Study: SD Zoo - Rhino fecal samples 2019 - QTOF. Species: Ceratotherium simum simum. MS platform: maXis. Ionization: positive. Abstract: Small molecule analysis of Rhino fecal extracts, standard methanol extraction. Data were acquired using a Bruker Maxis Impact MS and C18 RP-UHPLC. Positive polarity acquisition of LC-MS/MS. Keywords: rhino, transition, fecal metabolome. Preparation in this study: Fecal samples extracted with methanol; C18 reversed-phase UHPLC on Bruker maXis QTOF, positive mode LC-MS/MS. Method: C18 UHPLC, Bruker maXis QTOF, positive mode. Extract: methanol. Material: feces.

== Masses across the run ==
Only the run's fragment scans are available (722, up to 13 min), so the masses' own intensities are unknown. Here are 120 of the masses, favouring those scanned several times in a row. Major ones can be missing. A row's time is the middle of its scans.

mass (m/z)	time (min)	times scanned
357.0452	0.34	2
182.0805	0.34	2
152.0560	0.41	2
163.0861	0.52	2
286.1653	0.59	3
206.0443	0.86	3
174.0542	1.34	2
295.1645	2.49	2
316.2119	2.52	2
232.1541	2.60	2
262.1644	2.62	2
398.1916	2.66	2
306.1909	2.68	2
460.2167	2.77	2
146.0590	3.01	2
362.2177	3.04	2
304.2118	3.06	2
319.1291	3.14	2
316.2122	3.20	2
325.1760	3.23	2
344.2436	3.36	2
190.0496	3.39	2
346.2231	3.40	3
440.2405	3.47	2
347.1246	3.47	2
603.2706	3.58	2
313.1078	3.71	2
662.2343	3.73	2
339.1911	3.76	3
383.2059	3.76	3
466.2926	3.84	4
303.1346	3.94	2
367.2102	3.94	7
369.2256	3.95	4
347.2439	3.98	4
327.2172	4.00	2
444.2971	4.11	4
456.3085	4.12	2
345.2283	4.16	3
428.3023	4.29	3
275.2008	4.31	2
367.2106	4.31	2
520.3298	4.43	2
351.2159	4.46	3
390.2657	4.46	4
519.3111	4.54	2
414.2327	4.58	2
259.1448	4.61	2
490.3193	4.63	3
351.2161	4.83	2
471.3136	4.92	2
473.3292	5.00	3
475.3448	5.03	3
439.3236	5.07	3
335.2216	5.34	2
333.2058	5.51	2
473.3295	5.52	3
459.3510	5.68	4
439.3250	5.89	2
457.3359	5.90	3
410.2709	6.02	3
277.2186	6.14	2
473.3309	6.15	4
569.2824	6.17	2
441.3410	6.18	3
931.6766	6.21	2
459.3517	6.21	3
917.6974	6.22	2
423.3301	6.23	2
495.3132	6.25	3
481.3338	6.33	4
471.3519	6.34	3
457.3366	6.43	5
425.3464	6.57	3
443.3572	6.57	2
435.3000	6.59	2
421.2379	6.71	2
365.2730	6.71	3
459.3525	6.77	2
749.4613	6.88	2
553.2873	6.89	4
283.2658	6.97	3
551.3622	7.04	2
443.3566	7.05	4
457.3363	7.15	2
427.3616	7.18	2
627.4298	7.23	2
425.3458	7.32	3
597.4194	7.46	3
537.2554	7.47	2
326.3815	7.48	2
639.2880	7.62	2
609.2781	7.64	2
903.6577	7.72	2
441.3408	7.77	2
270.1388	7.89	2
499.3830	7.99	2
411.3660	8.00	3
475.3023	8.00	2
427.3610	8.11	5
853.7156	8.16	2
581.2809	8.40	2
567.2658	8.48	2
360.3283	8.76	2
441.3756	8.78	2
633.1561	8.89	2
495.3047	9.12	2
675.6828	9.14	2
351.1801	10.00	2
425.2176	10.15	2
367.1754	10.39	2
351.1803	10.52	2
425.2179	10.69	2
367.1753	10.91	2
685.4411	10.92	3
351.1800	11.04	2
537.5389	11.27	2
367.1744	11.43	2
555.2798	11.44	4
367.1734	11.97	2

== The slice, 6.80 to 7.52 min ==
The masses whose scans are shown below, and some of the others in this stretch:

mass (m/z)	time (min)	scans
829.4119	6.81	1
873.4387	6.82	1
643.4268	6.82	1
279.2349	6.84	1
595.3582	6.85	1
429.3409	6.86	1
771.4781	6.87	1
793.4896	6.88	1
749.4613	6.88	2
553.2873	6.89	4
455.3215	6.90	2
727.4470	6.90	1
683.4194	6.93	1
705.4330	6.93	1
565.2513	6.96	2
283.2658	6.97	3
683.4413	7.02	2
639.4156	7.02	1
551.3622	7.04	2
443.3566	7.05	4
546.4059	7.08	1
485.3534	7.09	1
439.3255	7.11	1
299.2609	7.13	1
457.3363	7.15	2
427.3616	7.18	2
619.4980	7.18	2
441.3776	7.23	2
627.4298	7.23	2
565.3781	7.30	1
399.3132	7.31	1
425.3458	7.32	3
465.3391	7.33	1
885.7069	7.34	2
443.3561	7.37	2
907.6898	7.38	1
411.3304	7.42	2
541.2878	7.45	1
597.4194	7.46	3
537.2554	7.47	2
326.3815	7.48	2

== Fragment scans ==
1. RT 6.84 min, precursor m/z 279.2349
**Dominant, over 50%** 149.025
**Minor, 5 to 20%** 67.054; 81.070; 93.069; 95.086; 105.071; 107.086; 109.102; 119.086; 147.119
Ion formula C18H31O2+; adduct and structure open. Some main peaks are unassigned, so the spectrum may be mixed.

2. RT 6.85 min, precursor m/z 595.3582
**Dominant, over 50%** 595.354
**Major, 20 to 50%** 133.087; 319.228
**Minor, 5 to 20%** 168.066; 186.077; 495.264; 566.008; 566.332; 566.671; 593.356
No confident match or formula.

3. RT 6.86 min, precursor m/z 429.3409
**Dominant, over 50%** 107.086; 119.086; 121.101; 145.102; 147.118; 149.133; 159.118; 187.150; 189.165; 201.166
Small ions: 149.133 C11H17+, 121.101 C9H13+, 107.086 C8H11+. Candidate ion formulas, none certain: C25H49O3S+, score 0.21.

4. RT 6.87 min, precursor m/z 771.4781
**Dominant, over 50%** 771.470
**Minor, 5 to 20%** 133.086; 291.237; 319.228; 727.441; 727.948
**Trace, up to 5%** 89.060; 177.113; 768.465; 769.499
Small ions: 89.060 C4H9O2+. Commonly read as 89.060 (polyethylene glycol unit), though other structures fit.

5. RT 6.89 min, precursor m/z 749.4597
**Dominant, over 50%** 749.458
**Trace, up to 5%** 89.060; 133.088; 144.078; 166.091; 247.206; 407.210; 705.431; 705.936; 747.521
Tentative composition C34H69O17+. This scan alone may not settle the call.

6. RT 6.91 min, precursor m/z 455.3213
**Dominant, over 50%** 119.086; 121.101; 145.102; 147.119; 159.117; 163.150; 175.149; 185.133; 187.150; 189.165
Ion formula C29H43O4+; adduct and structure open.
Peak formulas, by exact mass:
- 189.165: C14H21+
- 187.150: C14H19+
- 185.133: C14H17+
- 175.149: C13H19+
- 159.117: C12H15+
- 145.102: C11H13+
- 121.101: C9H13+
- 119.086: C9H11+

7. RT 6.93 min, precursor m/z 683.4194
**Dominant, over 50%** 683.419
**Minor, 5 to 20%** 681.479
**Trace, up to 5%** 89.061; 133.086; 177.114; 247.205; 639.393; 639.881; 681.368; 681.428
Small ions: 89.061 C4H9O2+. Commonly read as 89.061 (polyethylene glycol unit), though other structures fit.

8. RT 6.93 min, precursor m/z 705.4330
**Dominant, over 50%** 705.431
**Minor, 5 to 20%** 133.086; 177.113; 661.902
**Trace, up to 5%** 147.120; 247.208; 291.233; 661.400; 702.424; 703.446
Tentative composition C32H65O16+. This scan alone may not settle the call.

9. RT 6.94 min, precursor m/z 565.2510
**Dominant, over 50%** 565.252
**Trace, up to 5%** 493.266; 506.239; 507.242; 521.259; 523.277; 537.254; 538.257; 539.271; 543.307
Neutral losses: CO to 537.254, CO2 to 521.259.

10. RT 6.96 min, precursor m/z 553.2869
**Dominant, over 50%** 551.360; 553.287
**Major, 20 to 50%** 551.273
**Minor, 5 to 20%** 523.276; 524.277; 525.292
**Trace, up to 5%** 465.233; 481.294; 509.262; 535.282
Neutral losses: CO to 525.292, CH2O to 523.276.

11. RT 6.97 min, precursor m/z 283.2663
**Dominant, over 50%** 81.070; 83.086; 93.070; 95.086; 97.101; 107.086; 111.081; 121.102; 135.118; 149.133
C18H35O2+; most likely C18H34O2 as [M+H]+. No structure assigned.
Peak formulas, by exact mass:
- 149.133: C11H17+
- 135.118: C10H15+
- 121.102: C9H13+
- 111.081: C7H11O+
- 107.086: C8H11+
- 97.101: C7H13+
- 95.086: C7H11+
- 93.070: C7H9+
- 83.086: C6H11+
- 81.070: C6H9+

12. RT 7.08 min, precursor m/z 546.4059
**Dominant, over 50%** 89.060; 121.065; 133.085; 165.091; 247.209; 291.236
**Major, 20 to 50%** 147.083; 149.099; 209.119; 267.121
Small ions: 89.060 C4H9O2+. Commonly read as 89.060 (polyethylene glycol unit), though other structures fit.

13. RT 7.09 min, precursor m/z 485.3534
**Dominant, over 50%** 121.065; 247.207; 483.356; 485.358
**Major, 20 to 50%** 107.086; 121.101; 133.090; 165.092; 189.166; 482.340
Small ions: 121.101 C9H13+, 107.086 C8H11+.

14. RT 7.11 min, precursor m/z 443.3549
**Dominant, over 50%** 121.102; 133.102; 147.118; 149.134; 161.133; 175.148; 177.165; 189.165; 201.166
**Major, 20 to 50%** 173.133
C29H47O3+; most likely C29H46O3 as [M+H]+. No structure assigned. This scan alone may not settle the call.
Peak formulas, by exact mass:
- 177.165: C13H21+
- 175.148: C13H19+
- 173.133: C13H17+
- 161.133: C12H17+
- 147.118: C11H15+
- 133.102: C10H13+
- 121.102: C9H13+

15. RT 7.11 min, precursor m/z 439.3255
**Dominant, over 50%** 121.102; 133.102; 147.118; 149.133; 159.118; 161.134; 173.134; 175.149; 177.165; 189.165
Small ions: 149.133 C11H17+, 121.102 C9H13+.

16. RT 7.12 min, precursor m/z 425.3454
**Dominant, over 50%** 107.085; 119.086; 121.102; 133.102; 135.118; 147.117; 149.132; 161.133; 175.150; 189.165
Ion formula C29H45O2+; adduct and structure open.
Peak formulas, by exact mass:
- 189.165: C14H21+
- 161.133: C12H17+
- 149.132: C11H17+
- 147.117: C11H15+
- 135.118: C10H15+
- 133.102: C10H13+
- 121.102: C9H13+
- 119.086: C9H11+
- 107.085: C8H11+

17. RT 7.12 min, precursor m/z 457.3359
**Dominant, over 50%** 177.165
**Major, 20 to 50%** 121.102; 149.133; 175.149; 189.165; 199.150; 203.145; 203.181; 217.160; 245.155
C29H45O4+; most likely C29H44O4 as [M+H]+. No structure assigned.
Peak formulas, by exact mass:
- 245.155: C16H21O2+
- 217.160: C15H21O+
- 203.181: C15H23+
- 189.165: C14H21+
- 177.165: C13H21+
- 175.149: C13H19+
- 149.133: C11H17+
- 121.102: C9H13+

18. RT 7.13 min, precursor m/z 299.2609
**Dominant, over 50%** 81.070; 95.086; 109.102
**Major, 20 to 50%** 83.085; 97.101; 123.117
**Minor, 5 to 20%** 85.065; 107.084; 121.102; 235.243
Tentatively 10-Oxooctadecanoic acid, CCCCCCCCC(=O)CCCCCCCCC(=O)O (C18H34O3, [M+H]+).
Possible structures for C18H34O3 [M+H]+ (probability):
- 10-Oxooctadecanoic acid, CCCCCCCCC(=O)CCCCCCCCC(=O)O 0.63
- none of these 0.37
Peak formulas, by exact mass:
- 235.243: C17H31+ (loss of CH2O2 + H2O)
- 123.117: C9H15+
- 121.102: C9H13+
- 109.102: C8H13+
- 107.084: C8H11+
- 97.101: C7H13+
- 95.086: C7H11+
- 85.065: C5H9O+
- 83.085: C6H11+
- 81.070: C6H9+

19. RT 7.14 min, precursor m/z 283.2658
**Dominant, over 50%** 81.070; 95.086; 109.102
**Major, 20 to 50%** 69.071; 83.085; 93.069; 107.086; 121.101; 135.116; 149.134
[M+H]+ of C18H34O2. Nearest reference: FA 18:1; the fit is partial.
Peak formulas, by exact mass:
- 149.134: C11H17+
- 135.116: C10H15+
- 121.101: C9H13+
- 109.102: C8H13+
- 107.086: C8H11+
- 95.086: C7H11+
- 93.069: C7H9+
- 83.085: C6H11+
- 81.070: C6H9+
- 69.071: C5H9+

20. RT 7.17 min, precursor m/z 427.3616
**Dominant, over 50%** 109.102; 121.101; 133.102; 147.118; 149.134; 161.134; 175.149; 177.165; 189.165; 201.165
Ion formula C29H47O2+; adduct and structure open.
Peak formulas, by exact mass:
- 201.165: C15H21+
- 189.165: C14H21+
- 175.149: C13H19+
- 149.134: C11H17+
- 147.118: C11H15+
- 133.102: C10H13+
- 121.101: C9H13+
- 109.102: C8H13+

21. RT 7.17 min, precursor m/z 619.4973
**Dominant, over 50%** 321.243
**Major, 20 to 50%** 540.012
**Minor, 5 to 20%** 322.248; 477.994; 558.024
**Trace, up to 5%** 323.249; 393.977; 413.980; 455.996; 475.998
Elutes with scan 18, and together they fit one molecule, C18H34O3, as [M+H]+ there and [2M+Na]+ here. The ion is then C36H68NaO6+.
Peak formulas, by exact mass:
- 321.243: C20H33O3+

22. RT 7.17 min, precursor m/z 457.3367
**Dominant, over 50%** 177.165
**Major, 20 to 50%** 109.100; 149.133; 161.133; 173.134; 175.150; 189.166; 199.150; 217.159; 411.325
Ion formula C29H45O4+; adduct and structure open.
Possible structures for C29H44O4 [M+H]+ (probability):
- CC(C)=CCCC1=C2C(CC3(C)C2CC(O)C2C4(C)CCC(O)C(C)C4CCC23C)OC1=O 0.10
- none of these 0.90
Peak formulas, by exact mass:
- 411.325: C28H43O2+ (loss of CH2O2)
- 217.159: C15H21O+
- 199.150: C15H19+
- 177.165: C13H21+
- 173.134: C13H17+
- 161.133: C12H17+
- 149.133: C11H17+
- 109.100: C8H13+

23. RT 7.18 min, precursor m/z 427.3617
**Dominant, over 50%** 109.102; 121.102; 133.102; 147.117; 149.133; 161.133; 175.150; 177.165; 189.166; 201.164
Ion formula C29H47O2+; adduct and structure open.
Peak formulas, by exact mass:
- 201.164: C15H21+
- 177.165: C13H21+
- 161.133: C12H17+
- 149.133: C11H17+
- 147.117: C11H15+
- 133.102: C10H13+
- 121.102: C9H13+
- 109.102: C8H13+

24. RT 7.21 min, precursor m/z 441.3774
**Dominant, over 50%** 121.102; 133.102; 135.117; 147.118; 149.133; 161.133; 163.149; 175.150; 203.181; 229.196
Ion formula C30H49O2+; adduct and structure open.
Peak formulas, by exact mass:
- 229.196: C17H25+
- 163.149: C12H19+
- 161.133: C12H17+
- 149.133: C11H17+
- 147.118: C11H15+
- 135.117: C10H15+
- 133.102: C10H13+
- 121.102: C9H13+

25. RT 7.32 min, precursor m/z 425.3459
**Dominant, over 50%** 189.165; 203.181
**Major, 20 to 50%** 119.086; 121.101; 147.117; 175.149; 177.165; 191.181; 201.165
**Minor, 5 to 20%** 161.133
Ion formula C29H45O2+; adduct and structure open. Class: Prenol lipids.
Peak formulas, by exact mass:
- 201.165: C15H21+
- 191.181: C14H23+
- 189.165: C14H21+
- 177.165: C13H21+
- 175.149: C13H19+
- 161.133: C12H17+
- 147.117: C11H15+
- 121.101: C9H13+
- 119.086: C9H11+

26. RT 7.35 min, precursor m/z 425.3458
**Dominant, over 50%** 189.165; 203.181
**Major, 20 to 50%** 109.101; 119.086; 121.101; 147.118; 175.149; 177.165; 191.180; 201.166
Ion formula C29H45O2+; adduct and structure open.
Peak formulas, by exact mass:
- 203.181: C15H23+
- 191.180: C14H23+
- 189.165: C14H21+
- 177.165: C13H21+
- 175.149: C13H19+
- 147.118: C11H15+
- 121.101: C9H13+
- 119.086: C9H11+
- 109.101: C8H13+

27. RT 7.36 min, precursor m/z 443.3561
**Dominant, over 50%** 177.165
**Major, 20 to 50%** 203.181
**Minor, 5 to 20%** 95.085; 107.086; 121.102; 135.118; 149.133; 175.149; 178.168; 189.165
C29H47O3+; most likely C29H46O3 as [M+H]+. No structure assigned.
Peak formulas, by exact mass:
- 203.181: C15H23+
- 189.165: C14H21+
- 177.165: C13H21+
- 175.149: C13H19+
- 149.133: C11H17+
- 135.118: C10H15+
- 121.102: C9H13+
- 107.086: C8H11+
- 95.085: C7H11+

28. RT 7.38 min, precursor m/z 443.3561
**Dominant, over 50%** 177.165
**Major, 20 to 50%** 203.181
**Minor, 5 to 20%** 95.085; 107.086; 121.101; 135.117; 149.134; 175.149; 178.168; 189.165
C29H47O3+; most likely C29H46O3 as [M+H]+. No structure assigned. Class: Prenol lipids.
Peak formulas, by exact mass:
- 203.181: C15H23+
- 189.165: C14H21+
- 177.165: C13H21+
- 175.149: C13H19+
- 149.134: C11H17+
- 135.117: C10H15+
- 121.101: C9H13+
- 107.086: C8H11+
- 95.085: C7H11+

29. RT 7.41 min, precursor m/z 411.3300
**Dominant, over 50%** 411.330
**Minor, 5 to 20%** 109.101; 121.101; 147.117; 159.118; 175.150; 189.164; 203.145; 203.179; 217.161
Small ions: 121.101 C9H13+.

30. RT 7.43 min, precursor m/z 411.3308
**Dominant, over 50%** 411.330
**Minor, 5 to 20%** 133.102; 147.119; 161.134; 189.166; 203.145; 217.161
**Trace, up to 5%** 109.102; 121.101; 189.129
Small ions: 109.102 C8H13+.

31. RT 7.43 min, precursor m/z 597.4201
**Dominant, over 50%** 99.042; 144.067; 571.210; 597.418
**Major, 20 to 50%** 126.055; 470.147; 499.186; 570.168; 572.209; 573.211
No annotation.

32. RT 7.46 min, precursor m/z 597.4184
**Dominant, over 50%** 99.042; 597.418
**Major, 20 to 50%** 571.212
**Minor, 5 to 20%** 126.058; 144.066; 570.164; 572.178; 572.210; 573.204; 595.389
Tentative composition C35H58NaO6+. This scan alone may not settle the call.
Peak formulas, by exact mass:
- 99.042: C3H8NaO2+

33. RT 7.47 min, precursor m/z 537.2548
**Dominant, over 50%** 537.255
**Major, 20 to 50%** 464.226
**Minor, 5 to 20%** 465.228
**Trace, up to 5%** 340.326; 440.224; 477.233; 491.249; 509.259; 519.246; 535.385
Tentative composition C32H33N4O4+. This scan alone may not settle the call.
Peak formulas, by exact mass:
- 509.259: C31H33N4O3+ (loss of CO)
- 464.226: C31H30NO3+ (loss of CH3N3O)
- 440.224: C29H30NO3+ (loss of C3H3N3O)

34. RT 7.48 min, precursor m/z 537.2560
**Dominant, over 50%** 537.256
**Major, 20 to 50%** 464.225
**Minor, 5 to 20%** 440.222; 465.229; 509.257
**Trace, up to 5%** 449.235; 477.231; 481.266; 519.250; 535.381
Neutral losses: CO to 509.257, C2H4O2 to 477.231. Candidate ion formulas, none certain: C30H37N2O7+, score 0.11.

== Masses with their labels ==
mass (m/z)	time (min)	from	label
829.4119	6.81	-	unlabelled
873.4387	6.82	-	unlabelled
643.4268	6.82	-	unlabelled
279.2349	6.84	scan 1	probably C18H31O2+ (the spectrum may be mixed)
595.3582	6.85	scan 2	unlabelled
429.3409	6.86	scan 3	unlabelled
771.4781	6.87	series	likely a PEG-type polymer or detergent, one of a series with steps of C2H4O
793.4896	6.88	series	likely a PEG-type polymer or detergent, one of a series with steps of C2H4O
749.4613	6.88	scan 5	tentatively C34H69O17+, in a PEG-type series, so probably a contaminant
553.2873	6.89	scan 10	unlabelled
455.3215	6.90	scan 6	C29H43O4+
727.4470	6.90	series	likely a PEG-type polymer or detergent, one of a series with steps of C2H4O
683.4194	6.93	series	likely a PEG-type polymer or detergent, one of a series with steps of C2H4O
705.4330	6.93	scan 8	tentatively C32H65O16+, in a PEG-type series, so probably a contaminant
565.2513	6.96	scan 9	unlabelled
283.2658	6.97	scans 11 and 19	tentatively FA 18:1 or an isomer, C18H34O2 [M+H]+
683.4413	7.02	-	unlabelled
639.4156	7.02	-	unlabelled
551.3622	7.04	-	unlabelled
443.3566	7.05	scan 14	probably C29H46O3 [M+H]+
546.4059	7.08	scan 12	unlabelled
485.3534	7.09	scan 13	unlabelled
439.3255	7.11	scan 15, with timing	probably [M+H-H2O]+ of the molecule that gives 457.3363 (C29H44O4)
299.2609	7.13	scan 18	tentatively 10-Oxooctadecanoic acid, C18H34O3 [M+H]+
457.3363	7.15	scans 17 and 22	probably C29H44O4 [M+H]+
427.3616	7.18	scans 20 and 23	C29H47O2+
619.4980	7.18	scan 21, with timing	probably [2M+Na]+ of the molecule that gives 299.2609 (tentatively 10-Oxooctadecanoic acid)
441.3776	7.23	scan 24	C30H49O2+
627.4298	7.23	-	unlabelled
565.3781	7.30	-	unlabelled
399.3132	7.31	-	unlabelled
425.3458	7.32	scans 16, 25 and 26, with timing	probably [M+H-H2O]+ of the molecule that gives 443.3561 (C29H46O3)
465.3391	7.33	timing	probably [M+Na]+ of the molecule that gives 443.3561 (C29H46O3)
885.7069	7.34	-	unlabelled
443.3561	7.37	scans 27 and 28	probably C29H46O3 [M+H]+
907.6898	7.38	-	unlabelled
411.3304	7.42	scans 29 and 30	unlabelled
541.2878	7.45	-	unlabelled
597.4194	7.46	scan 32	tentatively C35H58NaO6+
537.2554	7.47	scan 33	tentatively C32H33N4O4+
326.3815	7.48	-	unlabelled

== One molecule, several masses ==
- At 7.13 min, 2 masses probably come from one molecule, tentatively 10-Oxooctadecanoic acid (C18H34O3): 299.2609 [M+H]+ and 619.4980 [2M+Na]+.
- At 7.15 min, 2 masses probably come from one molecule, C29H44O4: 457.3363 [M+H]+ and 439.3255 [M+H-H2O]+.
- At 7.37 min, 3 masses probably come from one molecule, C29H46O3: 443.3561 [M+H]+, 465.3391 [M+Na]+ and 425.3458 [M+H-H2O]+.